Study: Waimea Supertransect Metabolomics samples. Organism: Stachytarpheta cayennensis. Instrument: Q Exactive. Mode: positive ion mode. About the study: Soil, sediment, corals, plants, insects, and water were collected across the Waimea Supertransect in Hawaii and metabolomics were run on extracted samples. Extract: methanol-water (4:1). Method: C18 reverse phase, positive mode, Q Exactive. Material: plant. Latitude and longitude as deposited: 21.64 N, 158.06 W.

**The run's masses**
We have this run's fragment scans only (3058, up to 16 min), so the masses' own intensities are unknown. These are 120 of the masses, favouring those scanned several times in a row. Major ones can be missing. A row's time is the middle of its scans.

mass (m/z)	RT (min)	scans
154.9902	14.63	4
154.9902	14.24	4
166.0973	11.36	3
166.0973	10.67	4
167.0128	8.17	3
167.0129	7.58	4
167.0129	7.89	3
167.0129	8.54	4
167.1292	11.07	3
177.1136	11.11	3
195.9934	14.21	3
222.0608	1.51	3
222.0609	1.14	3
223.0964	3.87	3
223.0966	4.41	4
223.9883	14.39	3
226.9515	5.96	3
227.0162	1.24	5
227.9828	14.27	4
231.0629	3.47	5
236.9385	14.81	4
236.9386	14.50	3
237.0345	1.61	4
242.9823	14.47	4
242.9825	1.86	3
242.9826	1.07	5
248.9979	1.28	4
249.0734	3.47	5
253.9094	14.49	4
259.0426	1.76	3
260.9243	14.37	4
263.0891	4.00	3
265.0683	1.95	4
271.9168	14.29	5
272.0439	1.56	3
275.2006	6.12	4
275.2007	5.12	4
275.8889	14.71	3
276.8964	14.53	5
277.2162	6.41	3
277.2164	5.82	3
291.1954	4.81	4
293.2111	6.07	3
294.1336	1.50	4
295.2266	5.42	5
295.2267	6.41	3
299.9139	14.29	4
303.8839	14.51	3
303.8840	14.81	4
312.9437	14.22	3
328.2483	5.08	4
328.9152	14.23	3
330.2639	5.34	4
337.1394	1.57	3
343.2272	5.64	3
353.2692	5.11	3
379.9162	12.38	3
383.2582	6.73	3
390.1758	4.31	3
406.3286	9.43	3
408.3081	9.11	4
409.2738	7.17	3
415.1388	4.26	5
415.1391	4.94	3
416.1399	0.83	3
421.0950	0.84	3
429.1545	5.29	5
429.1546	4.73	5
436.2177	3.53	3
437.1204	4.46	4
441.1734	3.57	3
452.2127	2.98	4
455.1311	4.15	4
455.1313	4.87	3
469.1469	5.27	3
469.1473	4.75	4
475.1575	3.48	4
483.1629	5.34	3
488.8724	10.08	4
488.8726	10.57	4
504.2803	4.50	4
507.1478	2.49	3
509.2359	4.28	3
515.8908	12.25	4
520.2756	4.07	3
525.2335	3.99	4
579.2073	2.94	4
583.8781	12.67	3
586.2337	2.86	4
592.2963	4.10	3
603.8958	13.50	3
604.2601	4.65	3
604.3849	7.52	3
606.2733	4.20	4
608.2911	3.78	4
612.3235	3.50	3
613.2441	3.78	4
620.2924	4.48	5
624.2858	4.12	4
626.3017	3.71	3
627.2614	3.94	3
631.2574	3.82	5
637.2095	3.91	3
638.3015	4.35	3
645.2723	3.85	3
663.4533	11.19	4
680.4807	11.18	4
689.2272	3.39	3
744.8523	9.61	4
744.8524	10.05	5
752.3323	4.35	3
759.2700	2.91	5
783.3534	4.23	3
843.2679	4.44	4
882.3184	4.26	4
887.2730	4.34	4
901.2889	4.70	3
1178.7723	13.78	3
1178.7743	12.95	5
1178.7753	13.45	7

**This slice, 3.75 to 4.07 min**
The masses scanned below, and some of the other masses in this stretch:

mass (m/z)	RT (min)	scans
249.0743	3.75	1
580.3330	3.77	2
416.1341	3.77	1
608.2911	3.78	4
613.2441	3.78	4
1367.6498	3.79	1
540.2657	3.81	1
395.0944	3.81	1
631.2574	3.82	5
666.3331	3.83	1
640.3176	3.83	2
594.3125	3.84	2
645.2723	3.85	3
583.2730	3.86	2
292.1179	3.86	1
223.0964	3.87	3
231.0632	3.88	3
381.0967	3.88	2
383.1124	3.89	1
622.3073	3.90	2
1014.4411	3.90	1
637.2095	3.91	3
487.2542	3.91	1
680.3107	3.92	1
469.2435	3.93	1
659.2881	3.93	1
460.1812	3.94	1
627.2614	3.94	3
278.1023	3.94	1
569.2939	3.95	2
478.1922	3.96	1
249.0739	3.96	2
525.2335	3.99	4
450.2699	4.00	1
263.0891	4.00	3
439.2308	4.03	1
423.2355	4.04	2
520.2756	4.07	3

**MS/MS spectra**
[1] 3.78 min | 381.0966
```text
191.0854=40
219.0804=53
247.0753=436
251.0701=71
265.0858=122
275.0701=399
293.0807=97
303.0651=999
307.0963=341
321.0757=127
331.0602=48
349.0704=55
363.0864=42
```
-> Tentative composition C21H17O7+.
Peak formulas, by exact mass:
  363.0864: C21H15O6+ loss of H2O
  349.0704: C20H13O6+ loss of CH4O
  331.0602: C20H11O5+
  321.0757: C19H13O5+ loss of C2H4O2
  307.0963: C19H15O4+ loss of C2H2O3
  303.0651: C19H11O4+ loss of C2H6O3
  293.0807: C18H13O4+ loss of C3H4O3
  275.0701: C18H11O3+ loss of C3H6O4
  265.0858: C17H13O3+ loss of C4H4O4
  251.0701: C16H11O3+ loss of C5H6O4
  247.0753: C17H11O2+ loss of C4H6O5
  219.0804: C16H11O+ loss of C5H6O6
  191.0854: C15H11+ loss of C6H6O7

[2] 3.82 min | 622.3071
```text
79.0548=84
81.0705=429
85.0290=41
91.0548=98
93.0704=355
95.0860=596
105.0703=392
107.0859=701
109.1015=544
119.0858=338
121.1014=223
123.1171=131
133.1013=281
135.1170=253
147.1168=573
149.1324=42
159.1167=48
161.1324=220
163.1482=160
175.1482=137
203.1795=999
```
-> Tentative composition C28H48NO14+.
Peak formulas, by exact mass:
  203.1795: C15H23+
  175.1482: C13H19+
  163.1482: C12H19+
  161.1324: C12H17+
  159.1167: C12H15+
  149.1324: C11H17+
  147.1168: C11H15+
  135.1170: C10H15+
  133.1013: C10H13+
  123.1171: C9H15+
  121.1014: C9H13+
  119.0858: C9H11+
  109.1015: C8H13+
  107.0859: C8H11+
  105.0703: C8H9+
  95.0860: C7H11+
  93.0704: C7H9+
  91.0548: C7H7+
  85.0290: C4H5O2+
  81.0705: C6H9+
  79.0548: C6H7+

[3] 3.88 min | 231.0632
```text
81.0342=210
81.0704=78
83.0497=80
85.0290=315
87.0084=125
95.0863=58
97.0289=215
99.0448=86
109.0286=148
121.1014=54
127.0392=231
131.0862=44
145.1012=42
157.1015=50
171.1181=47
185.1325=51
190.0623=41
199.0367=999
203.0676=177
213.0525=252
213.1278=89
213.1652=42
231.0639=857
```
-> Tentative composition C11H12NaO4+. This scan alone may not settle the call.
Peak formulas, by exact mass:
  231.0639: C11H12NaO4+ precursor
  213.0525: C11H10NaO3+ loss of H2O
  203.0676: C10H12NaO3+ loss of CO
  199.0367: C10H8NaO3+ loss of CH4O
  127.0392: C6H7O3+ loss of C5H5NaO
  109.0286: C6H5O2+ loss of C5H7NaO2
  99.0448: C5H7O2+ loss of C6H5NaO2
  97.0289: C5H5O2+ loss of C6H7NaO2
  95.0863: C7H11+ loss of C4HNaO4
  87.0084: C3H3O3+ loss of C8H9NaO
  85.0290: C4H5O2+ loss of C7H7NaO2
  83.0497: C5H7O+ loss of C6H5NaO3
  81.0704: C6H9+ loss of C5H3NaO4
  81.0342: C5H5O+ loss of C6H7NaO3

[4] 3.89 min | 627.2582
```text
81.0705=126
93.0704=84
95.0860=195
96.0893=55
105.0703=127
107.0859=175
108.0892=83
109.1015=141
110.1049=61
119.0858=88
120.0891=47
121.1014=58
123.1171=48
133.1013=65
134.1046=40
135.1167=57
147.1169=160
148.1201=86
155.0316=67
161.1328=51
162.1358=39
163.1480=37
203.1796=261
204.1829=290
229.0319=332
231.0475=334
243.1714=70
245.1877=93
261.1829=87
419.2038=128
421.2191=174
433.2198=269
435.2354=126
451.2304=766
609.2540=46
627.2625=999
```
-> Fragments with one fitting formula: 161.1328 C12H17+, 147.1169 C11H15+, 135.1167 C10H15+, 133.1013 C10H13+, 123.1171 C9H15+, 121.1014 C9H13+, 119.0858 C9H11+, 109.1015 C8H13+, 107.0859 C8H11+, 105.0703 C8H9+, 95.0860 C7H11+, 93.0704 C7H9+, 81.0705 C6H9+.

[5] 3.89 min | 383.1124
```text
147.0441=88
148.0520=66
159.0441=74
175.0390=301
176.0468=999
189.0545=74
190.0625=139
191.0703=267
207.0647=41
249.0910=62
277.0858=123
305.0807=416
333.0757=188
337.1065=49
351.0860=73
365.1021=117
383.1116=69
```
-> Ion C21H19O7+, likely [M+H]+ of C21H18O7; structure open.
Peak formulas, by exact mass:
  383.1116: C21H19O7+ precursor
  365.1021: C21H17O6+ loss of H2O
  351.0860: C20H15O6+ loss of CH4O
  333.0757: C20H13O5+
  305.0807: C19H13O4+ loss of C2H6O3
  277.0858: C18H13O3+ loss of C3H6O4
  249.0910: C17H13O2+ loss of C4H6O5
  191.0703: C11H11O3+ loss of C10H8O4
  190.0625: C11H10O3+•
  189.0545: C11H9O3+ loss of C10H10O4
  176.0468: C10H8O3+•
  175.0390: C10H7O3+
  159.0441: C10H7O2+
  147.0441: C9H7O2+

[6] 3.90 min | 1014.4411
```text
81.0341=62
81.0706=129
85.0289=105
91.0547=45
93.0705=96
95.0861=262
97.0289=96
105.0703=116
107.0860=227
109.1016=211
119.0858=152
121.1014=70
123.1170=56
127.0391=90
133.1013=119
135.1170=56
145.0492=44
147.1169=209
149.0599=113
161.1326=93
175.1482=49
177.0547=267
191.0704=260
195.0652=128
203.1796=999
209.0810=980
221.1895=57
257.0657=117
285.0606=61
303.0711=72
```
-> Fragments with one fitting formula: 161.1326 C12H17+, 147.1169 C11H15+, 135.1170 C10H15+, 133.1013 C10H13+, 127.0391 C6H7O3+, 123.1170 C9H15+, 121.1014 C9H13+, 119.0858 C9H11+, 109.1016 C8H13+, 107.0860 C8H11+, 105.0703 C8H9+, 97.0289 C5H5O2+, 95.0861 C7H11+, 93.0705 C7H9+, 85.0289 C4H5O2+, 81.0706 C6H9+, 81.0341 C5H5O+.

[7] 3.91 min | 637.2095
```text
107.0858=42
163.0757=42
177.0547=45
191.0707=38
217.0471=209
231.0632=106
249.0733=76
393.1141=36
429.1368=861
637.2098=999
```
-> No confident match or formula.

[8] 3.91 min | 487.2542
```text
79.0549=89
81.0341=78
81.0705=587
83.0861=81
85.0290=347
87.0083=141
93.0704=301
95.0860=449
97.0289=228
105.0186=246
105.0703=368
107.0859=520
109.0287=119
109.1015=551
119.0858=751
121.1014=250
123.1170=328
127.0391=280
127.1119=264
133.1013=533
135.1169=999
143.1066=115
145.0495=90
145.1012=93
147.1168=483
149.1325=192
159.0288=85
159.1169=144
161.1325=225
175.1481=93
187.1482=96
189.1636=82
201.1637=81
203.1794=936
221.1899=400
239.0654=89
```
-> The ion is C24H39O10+.
Peak formulas, by exact mass:
  221.1899: C15H25O+
  203.1794: C15H23+
  201.1637: C15H21+
  189.1636: C14H21+
  187.1482: C14H19+
  175.1481: C13H19+
  161.1325: C12H17+
  159.1169: C12H15+
  159.0288: C6H7O5+
  149.1325: C11H17+
  147.1168: C11H15+
  145.1012: C11H13+
  145.0495: C6H9O4+
  143.1066: C8H15O2+
  135.1169: C10H15+
  133.1013: C10H13+
  127.1119: C8H15O+
  127.0391: C6H7O3+
  123.1170: C9H15+
  121.1014: C9H13+
  119.0858: C9H11+
  109.1015: C8H13+
  109.0287: C6H5O2+
  107.0859: C8H11+
  105.0703: C8H9+
  105.0186: C3H5O4+
  97.0289: C5H5O2+
  95.0860: C7H11+
  93.0704: C7H9+
  87.0083: C3H3O3+
  85.0290: C4H5O2+
  83.0861: C6H11+
  81.0705: C6H9+
  81.0341: C5H5O+
  79.0549: C6H7+

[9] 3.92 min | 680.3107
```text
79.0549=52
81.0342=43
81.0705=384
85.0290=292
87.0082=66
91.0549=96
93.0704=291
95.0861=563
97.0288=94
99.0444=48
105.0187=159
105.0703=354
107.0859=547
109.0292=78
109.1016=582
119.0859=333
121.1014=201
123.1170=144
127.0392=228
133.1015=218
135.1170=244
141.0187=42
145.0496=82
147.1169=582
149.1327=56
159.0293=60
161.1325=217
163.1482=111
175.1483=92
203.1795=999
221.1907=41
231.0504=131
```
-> Ion C30H50NO16+, likely [M+NH4]+ of C30H46O16; structure open.
Peak formulas, by exact mass:
  231.0504: C9H11O7+
  221.1907: C15H25O+
  203.1795: C15H23+
  175.1483: C13H19+
  163.1482: C12H19+
  161.1325: C12H17+
  159.0293: C6H7O5+
  149.1327: C11H17+
  147.1169: C11H15+
  145.0496: C6H9O4+
  141.0187: C6H5O4+
  135.1170: C10H15+
  133.1015: C10H13+
  127.0392: C6H7O3+
  123.1170: C9H15+
  121.1014: C9H13+
  119.0859: C9H11+
  109.1016: C8H13+
  109.0292: C6H5O2+
  107.0859: C8H11+
  105.0703: C8H9+
  105.0187: C3H5O4+
  99.0444: C5H7O2+
  97.0288: C5H5O2+
  95.0861: C7H11+
  93.0704: C7H9+
  91.0549: C7H7+
  87.0082: C3H3O3+
  85.0290: C4H5O2+
  81.0705: C6H9+
  81.0342: C5H5O+
  79.0549: C6H7+

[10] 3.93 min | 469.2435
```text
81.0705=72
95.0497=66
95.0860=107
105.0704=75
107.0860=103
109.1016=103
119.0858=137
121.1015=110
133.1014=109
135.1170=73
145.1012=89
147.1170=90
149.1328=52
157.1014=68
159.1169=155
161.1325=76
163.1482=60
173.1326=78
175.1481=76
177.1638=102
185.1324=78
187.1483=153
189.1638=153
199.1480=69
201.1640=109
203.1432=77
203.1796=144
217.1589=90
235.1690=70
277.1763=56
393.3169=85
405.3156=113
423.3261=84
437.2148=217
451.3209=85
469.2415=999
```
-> Fragments with one fitting formula: 173.1326 C13H17+, 163.1482 C12H19+, 161.1325 C12H17+, 159.1169 C12H15+, 157.1014 C12H13+, 149.1328 C11H17+, 147.1170 C11H15+, 145.1012 C11H13+, 135.1170 C10H15+, 133.1014 C10H13+, 121.1015 C9H13+, 119.0858 C9H11+, 109.1016 C8H13+, 107.0860 C8H11+, 105.0704 C8H9+, 95.0860 C7H11+, 95.0497 C6H7O+, 81.0705 C6H9+.

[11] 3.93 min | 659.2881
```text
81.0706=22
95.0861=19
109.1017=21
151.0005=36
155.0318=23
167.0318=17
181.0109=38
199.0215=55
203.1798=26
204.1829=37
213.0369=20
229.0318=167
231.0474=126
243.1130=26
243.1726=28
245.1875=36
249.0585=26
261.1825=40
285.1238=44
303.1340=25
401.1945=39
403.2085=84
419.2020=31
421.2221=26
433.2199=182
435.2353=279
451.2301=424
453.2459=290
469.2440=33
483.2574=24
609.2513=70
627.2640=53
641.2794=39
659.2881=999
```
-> Tentative composition C29H48NaO15+.
Peak formulas, by exact mass:
  659.2881: C29H48NaO15+ precursor
  641.2794: C29H46NaO14+ loss of H2O
  627.2640: C28H44NaO14+ loss of CH4O
  483.2574: C23H40NaO9+ loss of C6H8O6
  469.2440: C24H37O9+ loss of C5H11NaO6
  453.2459: C22H38NaO8+
  451.2301: C22H36NaO8+
  435.2353: C22H36NaO7+
  433.2199: C22H34NaO7+
  401.1945: C21H30NaO6+
  261.1825: C15H26NaO2+
  249.0585: C7H14NaO8+
  245.1875: C15H26NaO+
  243.1726: C15H24NaO+
  231.0474: C7H12NaO7+
  229.0318: C7H10NaO7+
  213.0369: C7H10NaO6+
  203.1798: C15H23+
  199.0215: C6H8NaO6+
  181.0109: C6H6NaO5+
  167.0318: C6H8NaO4+
  155.0318: C5H8NaO4+
  151.0005: C5H4NaO4+
  109.1017: C8H13+
  95.0861: C7H11+
  81.0706: C6H9+

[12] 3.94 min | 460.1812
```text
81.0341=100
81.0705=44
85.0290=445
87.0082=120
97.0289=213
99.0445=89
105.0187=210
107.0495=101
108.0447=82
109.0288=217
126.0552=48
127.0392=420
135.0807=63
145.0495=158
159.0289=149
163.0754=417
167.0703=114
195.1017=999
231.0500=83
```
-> Ion C20H30NO11+, likely [M+NH4]+ of C20H26O11; structure open.
Ranked candidates for C20H26O11 [M+NH4]+:
  C=CCc1cc(OC)c(OC2OC(COC(=O)CC(=O)O)C(O)C(O)C2O)c(OC)c1 (in silico) 11%
  something else 89%
Peak formulas, by exact mass:
  231.0500: C9H11O7+
  195.1017: C11H15O3+
  167.0703: C9H11O3+
  163.0754: C10H11O2+
  159.0289: C6H7O5+
  145.0495: C6H9O4+
  135.0807: C9H11O+
  127.0392: C6H7O3+
  109.0288: C6H5O2+
  107.0495: C7H7O+
  105.0187: C3H5O4+
  99.0445: C5H7O2+
  97.0289: C5H5O2+
  87.0082: C3H3O3+
  85.0290: C4H5O2+
  81.0705: C6H9+
  81.0341: C5H5O+

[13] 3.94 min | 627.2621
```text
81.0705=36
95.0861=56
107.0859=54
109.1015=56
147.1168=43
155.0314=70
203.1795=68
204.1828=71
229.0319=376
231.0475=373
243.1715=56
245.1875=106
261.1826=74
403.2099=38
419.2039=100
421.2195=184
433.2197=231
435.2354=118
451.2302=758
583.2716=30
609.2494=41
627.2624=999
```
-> Tentative composition C28H44NaO14+. Another ion of the same compound would help confirm this.
Peak formulas, by exact mass:
  627.2624: C28H44NaO14+ precursor
  451.2302: C22H36NaO8+ loss of C6H8O6
  435.2354: C22H36NaO7+ loss of C6H8O7
  433.2197: C22H34NaO7+ loss of C6H10O7
  421.2195: C21H34NaO7+
  419.2039: C21H32NaO7+
  403.2099: C21H32NaO6+
  261.1826: C15H26NaO2+
  245.1875: C15H26NaO+
  231.0475: C7H12NaO7+
  229.0319: C7H10NaO7+
  203.1795: C15H23+
  155.0314: C5H8NaO4+
  147.1168: C11H15+
  109.1015: C8H13+
  107.0859: C8H11+
  95.0861: C7H11+
  81.0705: C6H9+

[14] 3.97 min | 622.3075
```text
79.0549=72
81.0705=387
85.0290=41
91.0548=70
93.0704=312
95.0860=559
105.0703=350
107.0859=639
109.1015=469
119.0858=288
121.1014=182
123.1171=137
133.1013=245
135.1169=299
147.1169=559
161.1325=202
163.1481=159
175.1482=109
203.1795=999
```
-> Tentative composition C28H48NO14+.
Peak formulas, by exact mass:
  203.1795: C15H23+
  175.1482: C13H19+
  163.1481: C12H19+
  161.1325: C12H17+
  147.1169: C11H15+
  135.1169: C10H15+
  133.1013: C10H13+
  123.1171: C9H15+
  121.1014: C9H13+
  119.0858: C9H11+
  109.1015: C8H13+
  107.0859: C8H11+
  105.0703: C8H9+
  95.0860: C7H11+
  93.0704: C7H9+
  91.0548: C7H7+
  85.0290: C4H5O2+
  81.0705: C6H9+
  79.0549: C6H7+

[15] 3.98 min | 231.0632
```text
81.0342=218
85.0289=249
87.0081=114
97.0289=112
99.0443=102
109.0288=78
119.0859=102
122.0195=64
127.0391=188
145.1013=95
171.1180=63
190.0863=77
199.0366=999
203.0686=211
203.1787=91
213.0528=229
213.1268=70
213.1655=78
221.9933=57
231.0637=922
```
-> Ion C11H12NaO4+, likely [M+Na]+ of C11H12O4; structure open. This scan alone may not settle the call.
Peak formulas, by exact mass:
  231.0637: C11H12NaO4+ precursor
  213.0528: C11H10NaO3+ loss of H2O
  203.0686: C10H12NaO3+ loss of CO
  199.0366: C10H8NaO3+ loss of CH4O
  127.0391: C6H7O3+ loss of C5H5NaO
  119.0859: C9H11+ loss of C2HNaO4
  109.0288: C6H5O2+ loss of C5H7NaO2
  99.0443: C5H7O2+ loss of C6H5NaO2
  97.0289: C5H5O2+ loss of C6H7NaO2
  87.0081: C3H3O3+ loss of C8H9NaO
  85.0289: C4H5O2+ loss of C7H7NaO2
  81.0342: C5H5O+ loss of C6H7NaO3

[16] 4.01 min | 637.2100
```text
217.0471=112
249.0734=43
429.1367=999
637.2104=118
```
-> Ion C28H38NaO15+, likely [M+Na]+ of C28H38O15; structure open. Another ion of the same compound would help confirm this.
Peak formulas, by exact mass:
  637.2104: C28H38NaO15+ precursor
  429.1367: C17H26NaO11+
  249.0734: C11H14NaO5+
  217.0471: C10H10NaO4+

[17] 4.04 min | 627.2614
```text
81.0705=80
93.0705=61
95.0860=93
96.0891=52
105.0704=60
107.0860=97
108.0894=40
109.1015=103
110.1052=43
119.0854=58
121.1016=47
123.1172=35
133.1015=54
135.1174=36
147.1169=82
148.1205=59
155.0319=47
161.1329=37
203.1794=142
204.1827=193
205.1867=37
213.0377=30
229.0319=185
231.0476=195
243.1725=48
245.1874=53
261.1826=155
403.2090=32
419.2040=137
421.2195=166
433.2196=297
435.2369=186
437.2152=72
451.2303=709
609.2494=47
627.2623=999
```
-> Precursor loses C6H8O6 to 451.2303. Fragments with one fitting formula: 161.1329 C12H17+, 147.1169 C11H15+, 135.1174 C10H15+, 133.1015 C10H13+, 121.1016 C9H13+, 119.0854 C9H11+, 109.1015 C8H13+, 107.0860 C8H11+, 105.0704 C8H9+, 95.0860 C7H11+, 93.0705 C7H9+, 81.0705 C6H9+.

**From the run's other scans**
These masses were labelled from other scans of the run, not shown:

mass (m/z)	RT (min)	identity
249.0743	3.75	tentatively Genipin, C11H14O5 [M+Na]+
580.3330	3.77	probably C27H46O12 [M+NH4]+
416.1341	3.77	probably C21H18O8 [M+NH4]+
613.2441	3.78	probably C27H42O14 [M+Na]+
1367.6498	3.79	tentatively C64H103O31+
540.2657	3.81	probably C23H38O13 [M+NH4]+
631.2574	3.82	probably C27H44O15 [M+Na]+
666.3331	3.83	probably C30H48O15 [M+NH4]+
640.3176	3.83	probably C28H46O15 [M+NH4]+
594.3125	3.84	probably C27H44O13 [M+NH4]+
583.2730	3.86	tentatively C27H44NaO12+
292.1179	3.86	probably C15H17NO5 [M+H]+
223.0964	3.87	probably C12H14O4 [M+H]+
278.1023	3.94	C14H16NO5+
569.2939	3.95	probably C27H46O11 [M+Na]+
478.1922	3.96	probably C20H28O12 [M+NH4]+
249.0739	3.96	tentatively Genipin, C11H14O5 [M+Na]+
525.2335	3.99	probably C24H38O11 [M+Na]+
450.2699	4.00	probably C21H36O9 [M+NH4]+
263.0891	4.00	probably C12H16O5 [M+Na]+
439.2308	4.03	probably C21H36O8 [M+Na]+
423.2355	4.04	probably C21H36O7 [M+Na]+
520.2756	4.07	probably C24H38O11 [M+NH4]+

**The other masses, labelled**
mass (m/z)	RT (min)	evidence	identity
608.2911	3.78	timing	probably [M+NH4]+ of the molecule that gives 613.2441 (C27H42O14)
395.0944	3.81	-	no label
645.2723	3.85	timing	probably [M+Na]+ of the molecule that gives 640.3176 (C28H46O15)
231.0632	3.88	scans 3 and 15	probably C11H12O4 [M+Na]+
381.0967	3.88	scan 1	tentatively C21H17O7+
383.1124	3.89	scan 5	probably C21H18O7 [M+H]+
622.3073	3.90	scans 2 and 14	tentatively C28H48NO14+
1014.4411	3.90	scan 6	no label
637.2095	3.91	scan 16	probably C28H38O15 [M+Na]+
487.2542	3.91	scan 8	C24H39O10+
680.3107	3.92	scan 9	probably C30H46O16 [M+NH4]+
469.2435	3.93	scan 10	no label
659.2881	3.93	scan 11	tentatively C29H48NaO15+
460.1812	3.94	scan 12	probably C20H26O11 [M+NH4]+
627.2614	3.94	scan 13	tentatively C28H44NaO14+

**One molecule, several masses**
- At 3.78 min, 2 masses probably come from one molecule, C27H42O14: 613.2441 [M+Na]+ and 608.2911 [M+NH4]+.
- At 3.83 min, 2 masses probably come from one molecule, C28H46O15: 640.3176 [M+NH4]+ and 645.2723 [M+Na]+.